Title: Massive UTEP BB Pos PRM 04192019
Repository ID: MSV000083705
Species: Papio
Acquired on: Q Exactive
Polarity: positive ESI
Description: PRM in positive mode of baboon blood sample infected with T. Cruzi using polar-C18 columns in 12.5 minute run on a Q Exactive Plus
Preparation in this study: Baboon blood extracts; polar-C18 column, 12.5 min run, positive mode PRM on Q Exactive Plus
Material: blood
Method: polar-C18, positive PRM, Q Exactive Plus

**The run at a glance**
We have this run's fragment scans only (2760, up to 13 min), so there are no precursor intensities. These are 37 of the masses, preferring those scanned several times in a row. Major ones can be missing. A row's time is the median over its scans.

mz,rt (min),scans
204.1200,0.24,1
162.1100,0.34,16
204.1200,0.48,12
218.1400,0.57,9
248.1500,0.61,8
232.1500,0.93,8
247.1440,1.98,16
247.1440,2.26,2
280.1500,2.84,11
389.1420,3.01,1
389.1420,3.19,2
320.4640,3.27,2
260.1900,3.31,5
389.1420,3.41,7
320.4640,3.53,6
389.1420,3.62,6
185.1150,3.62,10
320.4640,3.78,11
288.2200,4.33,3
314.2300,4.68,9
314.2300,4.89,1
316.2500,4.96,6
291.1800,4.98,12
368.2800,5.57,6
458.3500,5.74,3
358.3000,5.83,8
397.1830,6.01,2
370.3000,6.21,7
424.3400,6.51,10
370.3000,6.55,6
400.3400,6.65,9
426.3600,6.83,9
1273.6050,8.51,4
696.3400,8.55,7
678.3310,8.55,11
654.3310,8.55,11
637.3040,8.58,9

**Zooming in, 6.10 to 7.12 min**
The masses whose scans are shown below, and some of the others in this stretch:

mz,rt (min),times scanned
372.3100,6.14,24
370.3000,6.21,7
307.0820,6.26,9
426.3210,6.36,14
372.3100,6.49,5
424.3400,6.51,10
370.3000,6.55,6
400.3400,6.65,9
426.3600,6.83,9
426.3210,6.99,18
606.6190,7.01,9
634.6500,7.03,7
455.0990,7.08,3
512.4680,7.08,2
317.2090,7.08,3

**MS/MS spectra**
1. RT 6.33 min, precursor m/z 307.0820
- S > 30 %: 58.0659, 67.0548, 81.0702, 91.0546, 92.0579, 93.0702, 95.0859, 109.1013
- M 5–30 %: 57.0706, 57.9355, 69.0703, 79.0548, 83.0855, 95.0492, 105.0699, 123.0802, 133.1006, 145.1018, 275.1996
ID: Best ion formula, uncertain: C16H11N4O3+. This spectrum alone may not be enough to confirm it.

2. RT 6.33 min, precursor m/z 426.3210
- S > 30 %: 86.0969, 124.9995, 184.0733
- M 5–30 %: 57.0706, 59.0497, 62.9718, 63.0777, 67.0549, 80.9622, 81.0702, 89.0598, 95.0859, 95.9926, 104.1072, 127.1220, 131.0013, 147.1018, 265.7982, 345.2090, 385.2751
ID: Fragments with one fitting formula: 127.1220 C7H15N2+, 104.1072 C5H14NO+, 95.0859 C7H11+, 89.0598 C4H9O2+, 86.0969 C5H12N+, 81.0702 C6H9+, 67.0549 C5H7+, 59.0497 C3H7O+, 57.0706 C4H9+. Formula: undetermined. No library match.

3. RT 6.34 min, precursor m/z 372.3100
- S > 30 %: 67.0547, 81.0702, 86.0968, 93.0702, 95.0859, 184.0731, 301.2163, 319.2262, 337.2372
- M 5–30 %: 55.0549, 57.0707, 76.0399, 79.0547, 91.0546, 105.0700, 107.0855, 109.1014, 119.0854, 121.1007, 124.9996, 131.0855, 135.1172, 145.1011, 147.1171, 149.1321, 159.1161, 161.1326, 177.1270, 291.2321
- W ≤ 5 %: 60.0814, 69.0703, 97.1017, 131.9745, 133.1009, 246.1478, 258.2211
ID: Fragments with one fitting formula: 147.1171 C11H15+, 135.1172 C10H15+, 109.1014 C8H13+, 105.0700 C8H9+, 95.0859 C7H11+, 93.0702 C7H9+, 91.0546 C7H7+, 86.0968 C5H12N+, 81.0702 C6H9+, 79.0547 C6H7+, 76.0399 C2H6NO2+, 67.0547 C5H7+, 57.0707 C4H9+, 55.0549 C4H7+. Formula: undetermined. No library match.

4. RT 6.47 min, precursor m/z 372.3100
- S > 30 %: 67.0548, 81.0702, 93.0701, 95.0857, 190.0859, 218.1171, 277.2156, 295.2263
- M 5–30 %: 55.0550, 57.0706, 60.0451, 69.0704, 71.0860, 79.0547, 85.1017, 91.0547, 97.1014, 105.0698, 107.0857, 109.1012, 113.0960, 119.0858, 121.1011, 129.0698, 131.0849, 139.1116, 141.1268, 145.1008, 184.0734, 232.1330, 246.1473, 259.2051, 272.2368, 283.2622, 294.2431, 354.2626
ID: Best ion formula, uncertain: C21H42NO4+. This scan alone may not settle the call.
Fragment ions:
55.0550 C4H7+
57.0706 C4H9+
60.0451 C2H6NO+
67.0548 C5H7+
69.0704 C5H9+
71.0860 C5H11+
79.0547 C6H7+
81.0702 C6H9+
85.1017 C6H13+
91.0547 C7H7+
93.0701 C7H9+
95.0857 C7H11+
97.1014 C7H13+
105.0698 C8H9+
107.0857 C8H11+
109.1012 C8H13+
113.0960 C7H13O+
119.0858 C9H11+
121.1011 C9H13+
129.0698 C10H9+
131.0849 C10H11+
139.1116 C9H15O+
141.1268 C9H17O+
145.1008 C11H13+
259.2051 C18H27O+
272.2368 C19H30N+
277.2156 C18H29O2+
283.2622 C18H35O2+
294.2431 C18H32NO2+
295.2263 C18H31O3+

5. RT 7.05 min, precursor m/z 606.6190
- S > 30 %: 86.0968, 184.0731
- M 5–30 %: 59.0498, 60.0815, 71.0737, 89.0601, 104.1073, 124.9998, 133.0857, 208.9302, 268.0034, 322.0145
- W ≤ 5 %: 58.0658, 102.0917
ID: Fragments with one fitting formula: 104.1073 C5H14NO+, 89.0601 C4H9O2+, 86.0968 C5H12N+, 60.0815 C3H10N+, 59.0498 C3H7O+. Formula: undetermined. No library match.

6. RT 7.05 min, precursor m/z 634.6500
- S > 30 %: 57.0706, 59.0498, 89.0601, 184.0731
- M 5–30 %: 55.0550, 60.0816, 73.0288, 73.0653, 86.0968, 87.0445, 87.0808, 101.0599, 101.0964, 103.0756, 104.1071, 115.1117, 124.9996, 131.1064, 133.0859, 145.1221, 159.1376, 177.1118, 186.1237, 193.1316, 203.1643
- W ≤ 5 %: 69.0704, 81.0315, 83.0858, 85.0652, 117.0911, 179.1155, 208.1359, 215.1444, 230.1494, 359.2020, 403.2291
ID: Fragments with one fitting formula: 104.1071 C5H14NO+, 89.0601 C4H9O2+, 87.0445 C4H7O2+, 86.0968 C5H12N+, 73.0288 C3H5O2+, 60.0816 C3H10N+, 59.0498 C3H7O+, 57.0706 C4H9+, 55.0550 C4H7+. Formula: undetermined. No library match.

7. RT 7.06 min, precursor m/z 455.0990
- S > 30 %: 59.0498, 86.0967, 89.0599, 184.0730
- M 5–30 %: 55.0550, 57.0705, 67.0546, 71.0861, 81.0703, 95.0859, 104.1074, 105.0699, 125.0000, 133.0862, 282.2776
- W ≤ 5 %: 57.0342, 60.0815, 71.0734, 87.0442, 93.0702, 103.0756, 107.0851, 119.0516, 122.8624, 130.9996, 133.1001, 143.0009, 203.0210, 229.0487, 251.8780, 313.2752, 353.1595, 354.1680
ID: Fragments with one fitting formula: 104.1074 C5H14NO+, 95.0859 C7H11+, 89.0599 C4H9O2+, 86.0967 C5H12N+, 81.0703 C6H9+, 71.0861 C5H11+, 67.0546 C5H7+, 59.0498 C3H7O+, 57.0705 C4H9+, 55.0550 C4H7+. Formula: undetermined. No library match.

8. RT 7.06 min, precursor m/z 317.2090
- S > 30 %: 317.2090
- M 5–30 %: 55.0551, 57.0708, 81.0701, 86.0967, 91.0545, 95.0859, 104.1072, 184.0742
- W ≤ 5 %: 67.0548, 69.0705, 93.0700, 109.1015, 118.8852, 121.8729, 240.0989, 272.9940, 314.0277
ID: Fragments with one fitting formula: 109.1015 C8H13+, 104.1072 C5H14NO+, 95.0859 C7H11+, 93.0700 C7H9+, 91.0545 C7H7+, 86.0967 C5H12N+, 81.0701 C6H9+, 69.0705 C5H9+, 67.0548 C5H7+, 57.0708 C4H9+, 55.0551 C4H7+. Formula: undetermined. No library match.

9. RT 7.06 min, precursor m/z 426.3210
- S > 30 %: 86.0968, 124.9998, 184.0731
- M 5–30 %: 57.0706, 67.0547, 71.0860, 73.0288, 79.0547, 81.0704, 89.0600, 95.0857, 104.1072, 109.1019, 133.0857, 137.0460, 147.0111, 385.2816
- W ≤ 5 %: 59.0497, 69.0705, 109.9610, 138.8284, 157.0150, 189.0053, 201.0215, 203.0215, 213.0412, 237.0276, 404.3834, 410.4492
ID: Fragments with one fitting formula: 109.1019 C8H13+, 104.1072 C5H14NO+, 95.0857 C7H11+, 89.0600 C4H9O2+, 86.0968 C5H12N+, 81.0704 C6H9+, 79.0547 C6H7+, 73.0288 C3H5O2+, 71.0860 C5H11+, 67.0547 C5H7+, 57.0706 C4H9+. Formula: undetermined. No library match.

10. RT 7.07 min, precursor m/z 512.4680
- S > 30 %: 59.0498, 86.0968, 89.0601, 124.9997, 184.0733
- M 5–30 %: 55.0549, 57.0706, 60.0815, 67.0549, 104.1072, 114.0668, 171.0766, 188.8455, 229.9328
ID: Fragments with one fitting formula: 104.1072 C5H14NO+, 89.0601 C4H9O2+, 86.0968 C5H12N+, 67.0549 C5H7+, 60.0815 C3H10N+, 59.0498 C3H7O+, 57.0706 C4H9+, 55.0549 C4H7+. Formula: undetermined. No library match.

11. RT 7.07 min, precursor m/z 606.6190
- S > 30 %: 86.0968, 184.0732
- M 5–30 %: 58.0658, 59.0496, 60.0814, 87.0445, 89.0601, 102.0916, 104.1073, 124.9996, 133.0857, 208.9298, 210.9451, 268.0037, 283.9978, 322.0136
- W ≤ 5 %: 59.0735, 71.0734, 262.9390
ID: Fragments with one fitting formula: 104.1073 C5H14NO+, 89.0601 C4H9O2+, 87.0445 C4H7O2+, 86.0968 C5H12N+, 60.0814 C3H10N+, 59.0496 C3H7O+, 58.0658 C3H8N+. Formula: undetermined. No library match.

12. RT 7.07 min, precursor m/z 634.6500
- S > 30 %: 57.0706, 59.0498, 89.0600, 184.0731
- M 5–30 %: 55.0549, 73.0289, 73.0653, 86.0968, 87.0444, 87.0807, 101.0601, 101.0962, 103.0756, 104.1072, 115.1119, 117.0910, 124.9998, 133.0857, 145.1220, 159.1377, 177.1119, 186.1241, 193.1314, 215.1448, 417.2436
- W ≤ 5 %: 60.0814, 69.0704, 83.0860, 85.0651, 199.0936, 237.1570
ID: Fragments with one fitting formula: 104.1072 C5H14NO+, 89.0600 C4H9O2+, 87.0444 C4H7O2+, 86.0968 C5H12N+, 73.0289 C3H5O2+, 59.0498 C3H7O+, 57.0706 C4H9+, 55.0549 C4H7+. Formula: undetermined. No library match.

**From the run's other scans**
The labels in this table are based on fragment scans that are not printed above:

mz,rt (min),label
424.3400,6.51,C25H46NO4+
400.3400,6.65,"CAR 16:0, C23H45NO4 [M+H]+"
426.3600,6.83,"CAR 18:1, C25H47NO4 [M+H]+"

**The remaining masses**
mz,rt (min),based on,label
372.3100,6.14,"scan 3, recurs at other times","unknown (perhaps background, or a peak's tail)"
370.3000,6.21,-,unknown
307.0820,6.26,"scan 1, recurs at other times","tentatively C16H11N4O3+ (perhaps background, or a peak's tail)"
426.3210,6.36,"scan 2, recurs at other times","unknown (perhaps background, or a peak's tail)"
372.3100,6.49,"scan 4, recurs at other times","tentatively C21H42NO4+ (perhaps background, or a peak's tail)"
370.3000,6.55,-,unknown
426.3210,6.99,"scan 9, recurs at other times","unknown (perhaps background, or a peak's tail)"
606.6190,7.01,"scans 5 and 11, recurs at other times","unknown (perhaps background, or a peak's tail)"
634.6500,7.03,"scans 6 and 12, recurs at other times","unknown (perhaps background, or a peak's tail)"
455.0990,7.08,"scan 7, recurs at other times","unknown (perhaps background, or a peak's tail)"
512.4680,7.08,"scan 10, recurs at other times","unknown (perhaps background, or a peak's tail)"
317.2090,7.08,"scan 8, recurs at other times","unknown (perhaps background, or a peak's tail)"